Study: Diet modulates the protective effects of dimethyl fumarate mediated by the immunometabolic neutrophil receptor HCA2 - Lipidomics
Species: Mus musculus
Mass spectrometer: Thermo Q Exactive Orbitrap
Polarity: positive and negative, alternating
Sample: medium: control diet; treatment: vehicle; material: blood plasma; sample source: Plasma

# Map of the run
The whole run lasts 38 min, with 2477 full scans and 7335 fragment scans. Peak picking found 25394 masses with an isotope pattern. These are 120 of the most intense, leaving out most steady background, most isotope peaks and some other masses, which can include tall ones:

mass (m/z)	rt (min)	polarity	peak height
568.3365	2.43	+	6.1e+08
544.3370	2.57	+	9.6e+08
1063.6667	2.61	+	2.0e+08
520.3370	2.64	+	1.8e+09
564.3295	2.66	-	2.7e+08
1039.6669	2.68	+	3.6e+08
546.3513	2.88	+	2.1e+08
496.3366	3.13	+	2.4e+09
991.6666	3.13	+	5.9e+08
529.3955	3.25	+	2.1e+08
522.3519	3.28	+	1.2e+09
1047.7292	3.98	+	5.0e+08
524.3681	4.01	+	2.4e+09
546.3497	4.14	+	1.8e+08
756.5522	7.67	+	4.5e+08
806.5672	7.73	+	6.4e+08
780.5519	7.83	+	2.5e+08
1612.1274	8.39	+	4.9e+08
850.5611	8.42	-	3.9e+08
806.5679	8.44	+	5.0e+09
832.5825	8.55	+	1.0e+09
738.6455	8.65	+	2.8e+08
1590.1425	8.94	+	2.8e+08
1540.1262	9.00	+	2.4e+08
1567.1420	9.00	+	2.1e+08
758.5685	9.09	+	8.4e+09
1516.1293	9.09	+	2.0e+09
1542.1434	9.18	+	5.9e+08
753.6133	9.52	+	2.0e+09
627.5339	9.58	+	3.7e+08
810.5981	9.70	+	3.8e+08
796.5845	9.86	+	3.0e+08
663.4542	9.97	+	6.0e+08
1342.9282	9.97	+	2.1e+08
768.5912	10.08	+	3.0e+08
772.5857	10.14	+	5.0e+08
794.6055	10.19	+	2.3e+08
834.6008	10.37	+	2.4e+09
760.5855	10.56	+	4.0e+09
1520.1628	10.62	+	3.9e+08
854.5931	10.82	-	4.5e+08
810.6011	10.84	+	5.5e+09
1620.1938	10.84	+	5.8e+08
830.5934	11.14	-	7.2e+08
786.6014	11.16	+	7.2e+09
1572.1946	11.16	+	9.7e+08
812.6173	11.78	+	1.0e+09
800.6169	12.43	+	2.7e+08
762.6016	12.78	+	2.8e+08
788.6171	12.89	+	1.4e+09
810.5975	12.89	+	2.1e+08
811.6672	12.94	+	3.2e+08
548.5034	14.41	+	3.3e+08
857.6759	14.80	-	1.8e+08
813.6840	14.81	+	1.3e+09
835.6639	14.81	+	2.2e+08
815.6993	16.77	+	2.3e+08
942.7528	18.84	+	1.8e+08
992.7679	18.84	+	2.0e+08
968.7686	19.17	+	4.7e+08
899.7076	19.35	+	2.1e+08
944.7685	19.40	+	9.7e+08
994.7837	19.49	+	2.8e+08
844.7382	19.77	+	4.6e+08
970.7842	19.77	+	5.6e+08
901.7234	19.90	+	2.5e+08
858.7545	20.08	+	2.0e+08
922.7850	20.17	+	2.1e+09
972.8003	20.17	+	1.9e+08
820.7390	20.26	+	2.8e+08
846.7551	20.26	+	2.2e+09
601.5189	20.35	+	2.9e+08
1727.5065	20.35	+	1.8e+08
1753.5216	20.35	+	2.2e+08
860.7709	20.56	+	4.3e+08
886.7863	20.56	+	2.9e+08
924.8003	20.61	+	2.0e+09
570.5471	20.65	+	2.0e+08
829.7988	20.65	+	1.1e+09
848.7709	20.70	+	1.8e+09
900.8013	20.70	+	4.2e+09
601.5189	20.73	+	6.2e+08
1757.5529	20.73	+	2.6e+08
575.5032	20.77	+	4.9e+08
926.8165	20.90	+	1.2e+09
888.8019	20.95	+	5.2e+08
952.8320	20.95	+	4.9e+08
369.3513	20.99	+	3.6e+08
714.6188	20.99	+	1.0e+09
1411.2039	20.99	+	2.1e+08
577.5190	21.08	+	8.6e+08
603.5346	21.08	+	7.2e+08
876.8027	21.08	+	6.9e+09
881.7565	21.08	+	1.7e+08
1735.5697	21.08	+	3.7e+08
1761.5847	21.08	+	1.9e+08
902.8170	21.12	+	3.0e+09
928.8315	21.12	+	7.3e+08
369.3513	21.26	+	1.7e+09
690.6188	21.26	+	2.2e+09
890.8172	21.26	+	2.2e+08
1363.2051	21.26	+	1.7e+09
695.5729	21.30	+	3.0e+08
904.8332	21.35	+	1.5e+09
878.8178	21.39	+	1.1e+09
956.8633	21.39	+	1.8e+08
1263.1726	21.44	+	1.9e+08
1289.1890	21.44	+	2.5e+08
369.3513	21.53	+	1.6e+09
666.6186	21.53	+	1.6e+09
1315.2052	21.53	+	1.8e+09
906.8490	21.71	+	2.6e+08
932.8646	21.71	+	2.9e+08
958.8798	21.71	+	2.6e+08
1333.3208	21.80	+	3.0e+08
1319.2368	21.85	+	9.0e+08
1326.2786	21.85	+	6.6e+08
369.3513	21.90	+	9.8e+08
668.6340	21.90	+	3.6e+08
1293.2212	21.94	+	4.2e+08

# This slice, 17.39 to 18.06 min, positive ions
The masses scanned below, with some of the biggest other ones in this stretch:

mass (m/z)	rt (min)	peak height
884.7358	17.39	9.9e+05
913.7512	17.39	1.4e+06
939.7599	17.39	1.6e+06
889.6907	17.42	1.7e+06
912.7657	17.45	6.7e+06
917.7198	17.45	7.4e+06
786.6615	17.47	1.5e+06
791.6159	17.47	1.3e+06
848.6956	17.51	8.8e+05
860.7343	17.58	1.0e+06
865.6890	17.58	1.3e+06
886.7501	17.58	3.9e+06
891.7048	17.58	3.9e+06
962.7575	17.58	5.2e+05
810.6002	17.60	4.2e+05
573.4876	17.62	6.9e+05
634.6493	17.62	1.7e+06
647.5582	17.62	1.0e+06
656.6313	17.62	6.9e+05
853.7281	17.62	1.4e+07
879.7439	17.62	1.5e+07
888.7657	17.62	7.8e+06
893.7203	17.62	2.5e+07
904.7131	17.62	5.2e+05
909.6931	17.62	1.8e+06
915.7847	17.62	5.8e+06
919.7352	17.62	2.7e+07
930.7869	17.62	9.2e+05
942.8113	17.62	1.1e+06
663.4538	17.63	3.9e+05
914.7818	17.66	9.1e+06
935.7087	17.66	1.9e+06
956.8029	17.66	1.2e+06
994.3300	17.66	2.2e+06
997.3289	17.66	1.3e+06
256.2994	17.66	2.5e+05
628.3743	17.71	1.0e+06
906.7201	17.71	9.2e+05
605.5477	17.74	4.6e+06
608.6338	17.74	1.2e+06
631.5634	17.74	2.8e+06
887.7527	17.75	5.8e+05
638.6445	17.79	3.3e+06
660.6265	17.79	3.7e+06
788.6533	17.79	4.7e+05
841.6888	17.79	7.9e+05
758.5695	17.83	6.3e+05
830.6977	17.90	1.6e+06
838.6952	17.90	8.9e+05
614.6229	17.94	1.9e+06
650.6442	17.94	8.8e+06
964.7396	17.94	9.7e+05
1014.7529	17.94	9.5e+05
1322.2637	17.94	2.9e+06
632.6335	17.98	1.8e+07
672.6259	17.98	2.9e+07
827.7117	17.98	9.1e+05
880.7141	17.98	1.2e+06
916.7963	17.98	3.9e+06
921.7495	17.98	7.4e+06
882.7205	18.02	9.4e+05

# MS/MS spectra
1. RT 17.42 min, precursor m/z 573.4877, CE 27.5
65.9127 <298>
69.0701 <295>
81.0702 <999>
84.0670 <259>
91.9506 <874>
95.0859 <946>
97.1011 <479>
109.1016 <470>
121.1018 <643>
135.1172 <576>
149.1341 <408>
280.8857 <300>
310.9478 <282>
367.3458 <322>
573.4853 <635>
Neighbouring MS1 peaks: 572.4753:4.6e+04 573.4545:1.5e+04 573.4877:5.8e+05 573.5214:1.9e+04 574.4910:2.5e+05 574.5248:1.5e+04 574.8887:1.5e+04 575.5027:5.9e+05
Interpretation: Ion formula probably C37H65O4+. This spectrum alone may not be enough to confirm it. Estimated probability 0.78.
Assigned peaks:
69.0701 = C5H9+
81.0702 = C6H9+
95.0859 = C7H11+
97.1011 = C7H13+
109.1016 = C8H13+
121.1018 = C9H13+
135.1172 = C10H15+
149.1341 = C11H17+
573.4853 = precursor

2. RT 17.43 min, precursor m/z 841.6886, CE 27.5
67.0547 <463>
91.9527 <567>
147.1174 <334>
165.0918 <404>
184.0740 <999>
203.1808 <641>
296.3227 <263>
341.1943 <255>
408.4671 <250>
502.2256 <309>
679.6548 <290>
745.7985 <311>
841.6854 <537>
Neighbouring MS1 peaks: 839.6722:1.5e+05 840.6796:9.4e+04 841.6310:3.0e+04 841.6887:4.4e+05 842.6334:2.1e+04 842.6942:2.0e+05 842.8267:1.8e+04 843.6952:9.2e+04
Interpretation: Low-mass fragments fit 147.1174 C11H15+, 67.0547 C5H7+. No formula scored well. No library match.

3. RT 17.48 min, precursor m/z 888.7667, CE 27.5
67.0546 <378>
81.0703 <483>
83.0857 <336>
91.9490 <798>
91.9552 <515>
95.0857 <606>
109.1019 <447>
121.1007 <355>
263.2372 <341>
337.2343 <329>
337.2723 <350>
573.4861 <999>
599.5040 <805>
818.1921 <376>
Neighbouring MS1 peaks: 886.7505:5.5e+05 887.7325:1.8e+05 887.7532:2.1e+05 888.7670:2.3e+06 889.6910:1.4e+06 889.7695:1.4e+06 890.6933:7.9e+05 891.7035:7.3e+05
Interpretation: Ion formula probably C55H102NO7+.
Assigned peaks:
67.0546 = C5H7+
81.0703 = C6H9+
83.0857 = C6H11+
95.0857 = C7H11+
109.1019 = C8H13+
121.1007 = C9H13+
263.2372 = C18H31O+
337.2723 = C21H37O3+
573.4861 = C37H65O4+
599.5040 = C39H67O4+

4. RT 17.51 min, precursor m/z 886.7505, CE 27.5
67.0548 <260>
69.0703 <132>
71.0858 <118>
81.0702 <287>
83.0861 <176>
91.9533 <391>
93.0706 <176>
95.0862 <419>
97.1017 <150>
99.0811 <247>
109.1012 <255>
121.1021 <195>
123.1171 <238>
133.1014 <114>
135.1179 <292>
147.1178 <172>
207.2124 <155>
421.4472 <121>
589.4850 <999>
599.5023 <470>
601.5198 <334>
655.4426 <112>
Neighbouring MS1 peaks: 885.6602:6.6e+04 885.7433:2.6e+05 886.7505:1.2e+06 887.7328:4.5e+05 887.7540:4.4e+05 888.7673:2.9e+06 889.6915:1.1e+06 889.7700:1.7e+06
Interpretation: Ion formula probably C55H100NO7+.
Assigned peaks:
67.0548 = C5H7+
69.0703 = C5H9+
71.0858 = C5H11+
81.0702 = C6H9+
83.0861 = C6H11+
93.0706 = C7H9+
95.0862 = C7H11+
97.1017 = C7H13+
99.0811 = C6H11O+
109.1012 = C8H13+
121.1021 = C9H13+
123.1171 = C9H15+
133.1014 = C10H13+
135.1179 = C10H15+
147.1178 = C11H15+
207.2124 = C15H27+
589.4850 = C37H65O5+
599.5023 = C39H67O4+
601.5198 = C39H69O4+

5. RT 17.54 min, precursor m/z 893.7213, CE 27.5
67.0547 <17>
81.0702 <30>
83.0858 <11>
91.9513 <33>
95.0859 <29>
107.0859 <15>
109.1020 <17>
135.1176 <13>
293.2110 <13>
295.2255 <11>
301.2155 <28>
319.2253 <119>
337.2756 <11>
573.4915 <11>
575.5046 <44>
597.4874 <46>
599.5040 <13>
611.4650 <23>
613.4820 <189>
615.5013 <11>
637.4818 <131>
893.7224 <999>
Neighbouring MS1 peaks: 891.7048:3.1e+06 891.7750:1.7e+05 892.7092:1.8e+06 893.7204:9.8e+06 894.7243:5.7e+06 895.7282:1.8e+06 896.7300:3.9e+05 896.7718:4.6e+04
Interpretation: Comes out with scan 3, and together they fit one molecule, C55H98O7, as [M+NH4]+ there and [M+Na]+ here. The ion is then C55H98NaO7+.
Assigned peaks:
67.0547 = C5H7+
81.0702 = C6H9+
83.0858 = C6H11+
95.0859 = C7H11+
107.0859 = C8H11+
109.1020 = C8H13+
135.1176 = C10H15+
337.2756 = C21H37O3+
637.4818 = C39H66NaO5+
893.7224 = precursor

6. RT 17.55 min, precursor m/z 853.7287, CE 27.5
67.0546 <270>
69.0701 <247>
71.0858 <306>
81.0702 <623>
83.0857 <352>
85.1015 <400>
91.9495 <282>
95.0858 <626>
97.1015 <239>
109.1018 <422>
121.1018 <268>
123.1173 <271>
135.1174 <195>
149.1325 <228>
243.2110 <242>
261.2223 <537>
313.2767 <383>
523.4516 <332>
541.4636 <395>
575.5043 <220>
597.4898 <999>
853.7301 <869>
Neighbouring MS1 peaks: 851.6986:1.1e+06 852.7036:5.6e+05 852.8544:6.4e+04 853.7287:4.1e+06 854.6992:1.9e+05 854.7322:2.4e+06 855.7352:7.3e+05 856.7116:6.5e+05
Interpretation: Ion formula probably C55H97O6+. Estimated probability 0.58.
Assigned peaks:
67.0546 = C5H7+
69.0701 = C5H9+
71.0858 = C5H11+
81.0702 = C6H9+
83.0857 = C6H11+
85.1015 = C6H13+
95.0858 = C7H11+
97.1015 = C7H13+
109.1018 = C8H13+
121.1018 = C9H13+
123.1173 = C9H15+
135.1174 = C10H15+
149.1325 = C11H17+
243.2110 = C18H27+
261.2223 = C18H29O+
313.2767 = C19H37O3+
523.4516 = C36H59O2+
541.4636 = C36H61O3+
575.5043 = C37H67O4+
597.4898 = C39H65O4+
853.7301 = precursor

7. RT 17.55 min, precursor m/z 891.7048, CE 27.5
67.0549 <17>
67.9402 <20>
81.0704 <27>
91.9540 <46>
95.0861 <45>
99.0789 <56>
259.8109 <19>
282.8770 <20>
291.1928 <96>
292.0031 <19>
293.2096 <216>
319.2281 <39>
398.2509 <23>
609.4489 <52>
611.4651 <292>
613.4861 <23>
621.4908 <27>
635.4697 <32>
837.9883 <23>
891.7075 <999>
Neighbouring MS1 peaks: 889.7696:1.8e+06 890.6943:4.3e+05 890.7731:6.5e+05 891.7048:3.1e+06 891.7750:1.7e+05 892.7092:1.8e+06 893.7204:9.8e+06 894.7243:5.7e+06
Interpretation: Ion formula probably C55H96NaO7+.
Assigned peaks:
67.0549 = C5H7+
81.0704 = C6H9+
95.0861 = C7H11+
291.1928 = C16H28NaO3+
293.2096 = C16H30NaO3+
319.2281 = C20H31O3+
635.4697 = C39H64NaO5+
891.7075 = precursor

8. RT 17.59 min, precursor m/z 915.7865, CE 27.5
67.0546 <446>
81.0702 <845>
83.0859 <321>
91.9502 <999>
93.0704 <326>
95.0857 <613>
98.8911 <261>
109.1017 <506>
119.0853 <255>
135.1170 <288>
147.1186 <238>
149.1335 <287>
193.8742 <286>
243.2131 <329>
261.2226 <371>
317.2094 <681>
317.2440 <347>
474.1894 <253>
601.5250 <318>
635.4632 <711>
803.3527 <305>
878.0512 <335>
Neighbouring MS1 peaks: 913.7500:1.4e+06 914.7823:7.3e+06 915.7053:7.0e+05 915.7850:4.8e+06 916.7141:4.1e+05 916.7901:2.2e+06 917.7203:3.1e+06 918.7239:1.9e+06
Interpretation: Low-mass fragments fit 149.1335 C11H17+, 147.1186 C11H15+, 135.1170 C10H15+, 109.1017 C8H13+, 95.0857 C7H11+, 93.0704 C7H9+, 83.0859 C6H11+, 81.0702 C6H9+, 67.0546 C5H7+. No formula scored well. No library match.

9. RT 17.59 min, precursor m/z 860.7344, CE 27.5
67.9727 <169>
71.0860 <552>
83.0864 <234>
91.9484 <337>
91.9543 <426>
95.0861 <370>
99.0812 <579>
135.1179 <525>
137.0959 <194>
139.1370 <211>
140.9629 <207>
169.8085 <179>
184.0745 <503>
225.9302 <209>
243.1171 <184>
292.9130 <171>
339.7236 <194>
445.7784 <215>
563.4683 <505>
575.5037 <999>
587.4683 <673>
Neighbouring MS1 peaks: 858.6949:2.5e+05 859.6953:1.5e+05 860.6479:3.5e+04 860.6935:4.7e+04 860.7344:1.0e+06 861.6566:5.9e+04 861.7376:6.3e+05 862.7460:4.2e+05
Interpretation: Low-mass fragments fit 135.1179 C10H15+, 95.0861 C7H11+, 83.0864 C6H11+, 71.0860 C5H11+. No formula scored well. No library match.

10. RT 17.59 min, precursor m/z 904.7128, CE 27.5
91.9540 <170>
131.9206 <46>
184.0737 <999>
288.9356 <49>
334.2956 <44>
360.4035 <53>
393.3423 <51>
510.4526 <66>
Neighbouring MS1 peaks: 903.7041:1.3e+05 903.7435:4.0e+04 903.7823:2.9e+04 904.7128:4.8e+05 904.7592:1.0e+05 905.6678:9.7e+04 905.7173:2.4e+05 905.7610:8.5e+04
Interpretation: Likely the lipid PC O-46:6 (C54H98NO7P, [M+H]+). Estimated probability 0.74.
Assigned peaks:
184.0737 = C5H15NO4P+
334.2956 = C18H40NO4+
510.4526 = C31H60NO4+

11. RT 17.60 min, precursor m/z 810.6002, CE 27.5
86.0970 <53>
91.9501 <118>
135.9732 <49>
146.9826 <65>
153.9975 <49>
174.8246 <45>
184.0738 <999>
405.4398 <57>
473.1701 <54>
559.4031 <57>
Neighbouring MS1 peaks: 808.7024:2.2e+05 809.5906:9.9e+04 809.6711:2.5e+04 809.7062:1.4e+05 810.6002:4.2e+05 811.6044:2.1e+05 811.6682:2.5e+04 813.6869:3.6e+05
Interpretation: C46H85NO8P+; most likely C46H84NO8P as [M+H]+. No structure assigned. Estimated probability 0.97.
Assigned peaks:
86.0970 = C5H12N+
184.0738 = C5H15NO4P+

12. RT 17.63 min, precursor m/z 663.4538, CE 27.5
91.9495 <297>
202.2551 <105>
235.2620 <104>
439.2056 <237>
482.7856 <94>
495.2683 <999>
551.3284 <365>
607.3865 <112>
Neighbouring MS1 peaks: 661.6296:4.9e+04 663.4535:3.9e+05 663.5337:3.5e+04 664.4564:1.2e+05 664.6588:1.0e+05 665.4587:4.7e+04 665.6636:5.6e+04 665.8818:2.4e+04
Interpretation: Likely Tris(2,4-di-tert-butylphenyl)phosphate, CC(C)(C)c1ccc(OP(=O)(Oc2ccc(C(C)(C)C)cc2C(C)(C)C)Oc2ccc(C(C)(C)C)cc2C(C)(C)C)c(C(C)(C)C)c1 or a close isomer (C42H63O4P, [M+H]+). Estimated probability 0.73. Likely class: Organic phosphoric acids and derivatives.
Assigned peaks:
439.2056 = C26H32O4P+
495.2683 = C30H40O4P+ (loss of C12H24)
551.3284 = C34H48O4P+ (loss of C8H16)
Possible structures for C42H63O4P [M+H]+ (probability):
Tris(2,4-di-tert-butylphenyl)phosphate, CC(C)(C)c1ccc(OP(=O)(Oc2ccc(C(C)(C)C)cc2C(C)(C)C)Oc2ccc(C(C)(C)C)cc2C(C)(C)C)c(C(C)(C)C)c1: 0.39
tris(3,5-ditert-butylphenyl) phosphate, CC(C)(C)c1cc(OP(=O)(Oc2cc(C(C)(C)C)cc(C(C)(C)C)c2)Oc2cc(C(C)(C)C)cc(C(C)(C)C)c2)cc(C(C)(C)C)c1: 0.04
other: 0.57

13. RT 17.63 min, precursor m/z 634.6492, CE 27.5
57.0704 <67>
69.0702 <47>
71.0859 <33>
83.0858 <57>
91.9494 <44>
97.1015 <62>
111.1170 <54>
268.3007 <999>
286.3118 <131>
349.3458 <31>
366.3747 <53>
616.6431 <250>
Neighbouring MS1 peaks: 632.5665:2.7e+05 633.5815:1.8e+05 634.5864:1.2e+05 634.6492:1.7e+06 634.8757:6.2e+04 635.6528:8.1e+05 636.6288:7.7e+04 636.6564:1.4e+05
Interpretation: C42H84NO2+; most likely C42H83NO2 as [M+H]+. No structure assigned. Estimated probability 0.93.
Assigned peaks:
57.0704 = C4H9+
69.0702 = C5H9+
83.0858 = C6H11+
97.1015 = C7H13+
111.1170 = C8H15+
268.3007 = C18H38N+
286.3118 = C18H40NO+
366.3747 = C24H48NO+
616.6431 = C42H82NO+ (loss of H2O)

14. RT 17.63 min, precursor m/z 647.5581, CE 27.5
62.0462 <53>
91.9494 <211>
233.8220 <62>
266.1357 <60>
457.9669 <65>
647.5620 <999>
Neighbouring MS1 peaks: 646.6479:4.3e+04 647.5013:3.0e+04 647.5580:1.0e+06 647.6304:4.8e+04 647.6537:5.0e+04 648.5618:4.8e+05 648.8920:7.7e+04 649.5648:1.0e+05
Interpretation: Reads as inorganic or metal-containing ion. Estimated probability 0.65.

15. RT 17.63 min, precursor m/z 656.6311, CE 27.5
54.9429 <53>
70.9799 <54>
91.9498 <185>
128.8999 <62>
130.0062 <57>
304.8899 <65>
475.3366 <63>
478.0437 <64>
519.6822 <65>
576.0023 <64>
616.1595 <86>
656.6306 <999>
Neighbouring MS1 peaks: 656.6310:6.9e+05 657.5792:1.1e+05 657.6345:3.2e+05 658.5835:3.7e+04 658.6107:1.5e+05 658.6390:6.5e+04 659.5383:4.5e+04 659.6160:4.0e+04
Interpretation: Comes out with scan 13, and together they fit one molecule, C42H83NO2, as [M+H]+ there and [M+Na]+ here. So this ion is probably C42H83NNaO2+.

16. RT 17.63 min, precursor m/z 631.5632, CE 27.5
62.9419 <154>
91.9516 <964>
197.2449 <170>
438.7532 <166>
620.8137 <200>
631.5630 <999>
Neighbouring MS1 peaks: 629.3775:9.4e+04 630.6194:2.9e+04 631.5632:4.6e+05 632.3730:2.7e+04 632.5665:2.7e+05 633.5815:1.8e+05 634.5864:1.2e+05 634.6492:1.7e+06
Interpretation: Reads as inorganic or metal-containing ion. Estimated probability 0.65.

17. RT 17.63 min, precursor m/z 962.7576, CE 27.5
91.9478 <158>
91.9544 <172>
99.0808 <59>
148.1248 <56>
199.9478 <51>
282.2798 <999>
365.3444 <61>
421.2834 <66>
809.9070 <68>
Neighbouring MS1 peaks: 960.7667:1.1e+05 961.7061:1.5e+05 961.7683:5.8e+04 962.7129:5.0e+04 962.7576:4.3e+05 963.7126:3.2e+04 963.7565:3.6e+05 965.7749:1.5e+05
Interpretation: Ion formula probably C57H105NO8P+. Estimated probability 0.51. Likely class: Glycerophospholipids.
Assigned peaks:
99.0808 = C6H11O+
282.2798 = C18H36NO+
365.3444 = C24H45O2+
Possible structures for C57H104NO8P [M+H]+ (probability):
CCC=CCC=CCC=CCC=CCCCCC(=O)OC(COC=CCCCCCCCCCCCCCCCC)COP(=O)(O)OCCNC(=O)CCCCCCCCCCCCCCC: 0.10
other: 0.90

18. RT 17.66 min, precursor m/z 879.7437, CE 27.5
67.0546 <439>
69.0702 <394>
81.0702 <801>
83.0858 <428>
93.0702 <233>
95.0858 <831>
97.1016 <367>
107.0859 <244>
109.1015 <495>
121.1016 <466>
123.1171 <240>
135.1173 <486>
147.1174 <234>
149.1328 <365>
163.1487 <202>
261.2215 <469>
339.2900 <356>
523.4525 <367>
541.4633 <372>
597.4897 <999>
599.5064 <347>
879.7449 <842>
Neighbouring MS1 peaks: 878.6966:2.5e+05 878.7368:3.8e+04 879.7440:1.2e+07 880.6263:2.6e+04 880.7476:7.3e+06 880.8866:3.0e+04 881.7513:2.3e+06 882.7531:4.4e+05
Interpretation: C57H99O6+; most likely C57H98O6 as [M+H]+. No structure assigned. Estimated probability 0.92.
Assigned peaks:
67.0546 = C5H7+
69.0702 = C5H9+
81.0702 = C6H9+
83.0858 = C6H11+
93.0702 = C7H9+
95.0858 = C7H11+
97.1016 = C7H13+
107.0859 = C8H11+
109.1015 = C8H13+
121.1016 = C9H13+
123.1171 = C9H15+
135.1173 = C10H15+
147.1174 = C11H15+
149.1328 = C11H17+
163.1487 = C12H19+
261.2215 = C18H29O+
339.2900 = C21H39O3+
523.4525 = C36H59O2+
541.4633 = C36H61O3+
597.4897 = C39H65O4+
599.5064 = C39H67O4+
879.7449 = precursor

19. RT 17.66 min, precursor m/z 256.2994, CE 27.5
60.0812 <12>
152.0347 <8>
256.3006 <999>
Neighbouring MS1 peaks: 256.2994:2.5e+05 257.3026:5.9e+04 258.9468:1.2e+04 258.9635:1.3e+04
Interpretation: Ion formula probably C17H38N+. A better scan would help confirm this. Estimated probability 0.90.
Assigned peaks:
60.0812 = C3H10N+ (loss of C14H28)
256.3006 = precursor

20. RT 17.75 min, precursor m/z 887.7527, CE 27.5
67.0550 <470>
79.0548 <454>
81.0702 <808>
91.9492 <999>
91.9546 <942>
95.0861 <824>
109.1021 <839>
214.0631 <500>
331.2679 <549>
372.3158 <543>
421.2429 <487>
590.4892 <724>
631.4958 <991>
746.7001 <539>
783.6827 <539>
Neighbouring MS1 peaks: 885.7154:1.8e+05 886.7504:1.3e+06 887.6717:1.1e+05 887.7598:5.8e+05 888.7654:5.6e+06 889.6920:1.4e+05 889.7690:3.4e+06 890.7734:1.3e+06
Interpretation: Ion formula probably C55H100NO7+. What was isolated is the M+1 isotope of that ion. Estimated probability 0.78.

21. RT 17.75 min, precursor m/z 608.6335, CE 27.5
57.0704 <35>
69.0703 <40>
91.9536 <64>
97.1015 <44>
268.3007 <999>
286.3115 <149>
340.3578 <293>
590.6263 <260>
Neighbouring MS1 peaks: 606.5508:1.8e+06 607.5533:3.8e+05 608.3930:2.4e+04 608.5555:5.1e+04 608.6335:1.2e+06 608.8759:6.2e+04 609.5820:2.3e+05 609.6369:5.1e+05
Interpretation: C40H82NO2+; most likely C40H81NO2 as [M+H]+. No structure assigned. Estimated probability 0.84.
Assigned peaks:
69.0703 = C5H9+
97.1015 = C7H13+
268.3007 = C18H38N+
286.3115 = C18H40NO+
340.3578 = C22H46NO+
590.6263 = C40H80NO+ (loss of H2O)

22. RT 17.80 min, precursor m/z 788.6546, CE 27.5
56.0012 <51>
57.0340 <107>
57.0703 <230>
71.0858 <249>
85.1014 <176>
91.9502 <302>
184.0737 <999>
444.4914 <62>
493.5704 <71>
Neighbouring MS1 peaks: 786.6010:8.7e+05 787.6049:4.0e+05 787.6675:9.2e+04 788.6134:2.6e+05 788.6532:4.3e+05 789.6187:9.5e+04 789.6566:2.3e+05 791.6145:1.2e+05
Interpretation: Level 3: PC O-37:1 | C45H90NO7P | [M+H]+.
Assigned peaks:
57.0340 = C3H5O+
57.0703 = C4H9+
71.0858 = C5H11+
85.1014 = C6H13+
184.0737 = C5H15NO4P+
493.5704 = C35H73+

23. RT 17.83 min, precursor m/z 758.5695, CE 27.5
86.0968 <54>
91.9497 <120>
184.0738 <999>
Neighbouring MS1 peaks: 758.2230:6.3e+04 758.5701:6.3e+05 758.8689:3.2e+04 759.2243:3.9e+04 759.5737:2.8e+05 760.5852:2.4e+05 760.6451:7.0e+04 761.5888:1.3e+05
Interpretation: phosphatidylcholine; PC 34:2; C42H80NO8P; [M+H]+. Sum composition; the individual chains are not resolved.
Assigned peaks:
86.0968 = C5H12N+
184.0738 = C5H15NO4P+

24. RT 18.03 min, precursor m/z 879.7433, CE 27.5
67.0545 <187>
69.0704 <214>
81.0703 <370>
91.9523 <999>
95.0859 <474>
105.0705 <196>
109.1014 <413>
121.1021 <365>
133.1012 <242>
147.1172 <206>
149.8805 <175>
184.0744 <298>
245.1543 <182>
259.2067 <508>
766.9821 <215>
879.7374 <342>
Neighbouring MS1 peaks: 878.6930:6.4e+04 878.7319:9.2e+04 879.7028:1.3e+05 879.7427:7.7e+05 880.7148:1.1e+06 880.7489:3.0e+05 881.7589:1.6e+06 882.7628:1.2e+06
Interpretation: Ion formula probably C57H99O6+. Estimated probability 0.55.
Assigned peaks:
67.0545 = C5H7+
69.0704 = C5H9+
81.0703 = C6H9+
95.0859 = C7H11+
105.0705 = C8H9+
109.1014 = C8H13+
121.1021 = C9H13+
133.1012 = C10H13+
147.1172 = C11H15+
245.1543 = C16H21O2+
259.2067 = C18H27O+
879.7374 = precursor

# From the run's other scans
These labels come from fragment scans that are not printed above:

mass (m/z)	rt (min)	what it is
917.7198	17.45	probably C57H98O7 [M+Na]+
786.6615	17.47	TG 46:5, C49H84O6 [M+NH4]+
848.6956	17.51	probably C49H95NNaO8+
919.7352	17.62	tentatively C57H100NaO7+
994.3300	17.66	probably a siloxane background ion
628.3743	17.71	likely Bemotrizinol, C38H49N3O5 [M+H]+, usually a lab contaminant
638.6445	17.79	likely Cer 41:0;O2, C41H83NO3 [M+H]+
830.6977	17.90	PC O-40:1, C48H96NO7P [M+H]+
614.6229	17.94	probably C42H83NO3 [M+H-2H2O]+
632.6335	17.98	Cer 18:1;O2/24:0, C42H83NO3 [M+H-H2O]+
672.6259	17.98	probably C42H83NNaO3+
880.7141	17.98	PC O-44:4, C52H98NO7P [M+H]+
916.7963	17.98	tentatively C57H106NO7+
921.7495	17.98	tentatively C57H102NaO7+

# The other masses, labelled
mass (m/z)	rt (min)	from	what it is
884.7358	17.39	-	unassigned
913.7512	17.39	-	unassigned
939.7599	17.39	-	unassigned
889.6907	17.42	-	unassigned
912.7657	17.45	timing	probably [M+NH4]+ of the molecule that gives 917.7198 (C57H98O7)
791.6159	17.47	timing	probably [M+Na]+ of the molecule that gives 786.6615 (TG 46:5)
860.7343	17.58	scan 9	unassigned
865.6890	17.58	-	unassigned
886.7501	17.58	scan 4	tentatively C55H100NO7+
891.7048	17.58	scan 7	tentatively C55H96NaO7+
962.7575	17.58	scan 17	tentatively C57H105NO8P+
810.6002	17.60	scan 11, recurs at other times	probably C46H84NO8P [M+H]+ (perhaps background, or a peak's tail)
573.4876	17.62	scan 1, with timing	C37H65O4+, probably an in-source fragment of the molecule that gives 888.7657 (tentatively C55H98O7)
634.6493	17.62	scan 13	probably C42H83NO2 [M+H]+
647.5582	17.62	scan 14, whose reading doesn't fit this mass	unassigned
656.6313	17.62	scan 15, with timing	probably [M+Na]+ of the molecule that gives 634.6493 (C42H83NO2)
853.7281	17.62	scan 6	tentatively C55H97O6+
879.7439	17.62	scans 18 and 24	probably C57H98O6 [M+H]+
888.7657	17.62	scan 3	tentatively C55H102NO7+, which with 893.7203, 909.6931 and 573.4876 fits [M+NH4]+ of C55H98O7
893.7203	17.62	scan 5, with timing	probably [M+Na]+ of the molecule that gives 888.7657 (tentatively C55H98O7)
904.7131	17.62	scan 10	likely PC O-46:6, C54H98NO7P [M+H]+
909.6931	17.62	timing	probably [M+K]+ of the molecule that gives 888.7657 (tentatively C55H98O7)
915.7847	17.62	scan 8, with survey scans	probably an isotope peak of 914.7818
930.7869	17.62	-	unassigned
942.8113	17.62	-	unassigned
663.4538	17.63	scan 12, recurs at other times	likely Tris(2,4-di-tert-butylphenyl)phosphate or an isomer, C42H63O4P [M+H]+, usually a lab contaminant (perhaps background, or a peak's tail)
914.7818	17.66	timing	probably [M+NH4]+ of the molecule that gives 919.7352 (tentatively C57H100O7)
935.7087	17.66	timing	probably [M+K]+ of the molecule that gives 919.7352 (tentatively C57H100O7)
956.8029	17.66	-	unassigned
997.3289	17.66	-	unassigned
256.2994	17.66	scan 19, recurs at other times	tentatively C17H38N+ (perhaps background, or a peak's tail)
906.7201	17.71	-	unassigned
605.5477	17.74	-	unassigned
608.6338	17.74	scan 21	probably C40H81NO2 [M+H]+
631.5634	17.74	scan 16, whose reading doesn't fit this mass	unassigned
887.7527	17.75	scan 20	perhaps an isotope peak of C55H100NO7+
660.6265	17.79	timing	probably [M+Na]+ of the molecule that gives 638.6445 (likely Cer 41:0;O2)
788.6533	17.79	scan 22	PC O-37:1, C45H90NO7P [M+H]+
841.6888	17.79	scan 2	unassigned
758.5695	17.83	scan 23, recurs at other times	PC 34:2, C42H80NO8P [M+H]+ (perhaps background, or a peak's tail)
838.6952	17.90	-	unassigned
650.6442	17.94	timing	probably [M+H]+ of the molecule that gives 672.6259 (C42H83NO3)
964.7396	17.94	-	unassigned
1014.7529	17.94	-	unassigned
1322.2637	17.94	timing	probably [2M+Na]+ of the molecule that gives 632.6335 (Cer 18:1;O2/24:0)
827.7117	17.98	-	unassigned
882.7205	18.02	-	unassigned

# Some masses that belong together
- At 17.45 min, 2 masses probably come from one molecule, C57H98O7: 917.7198 [M+Na]+ and 912.7657 [M+NH4]+.
- At 17.47 min, 2 masses probably come from one molecule, TG 46:5 (C49H84O6): 786.6615 [M+NH4]+ and 791.6159 [M+Na]+.
- At 17.62 min, 2 masses probably come from one molecule, C42H83NO2: 634.6493 [M+H]+ and 656.6313 [M+Na]+.
- At 17.62 min, 4 masses probably come from one molecule, C55H98O7: 888.7657 [M+NH4]+, 893.7203 [M+Na]+, 909.6931 [M+K]+ and 573.4876 fragment.
- At 17.62 min, 3 masses probably come from one molecule, C57H100O7: 919.7352 [M+Na]+, 914.7818 [M+NH4]+ and 935.7087 [M+K]+.
- At 17.79 min, 2 masses probably come from one molecule, likely Cer 41:0;O2 (C41H83NO3): 638.6445 [M+H]+ and 660.6265 [M+Na]+.
- At 17.98 min, 2 masses probably come from one molecule, Cer 18:1;O2/24:0 (C42H83NO3): 632.6335 [M+H-H2O]+ and 1322.2637 [2M+Na]+.
- At 17.98 min, 2 masses probably come from one molecule, C42H83NO3: 672.6259 [M+Na]+ and 650.6442 [M+H]+.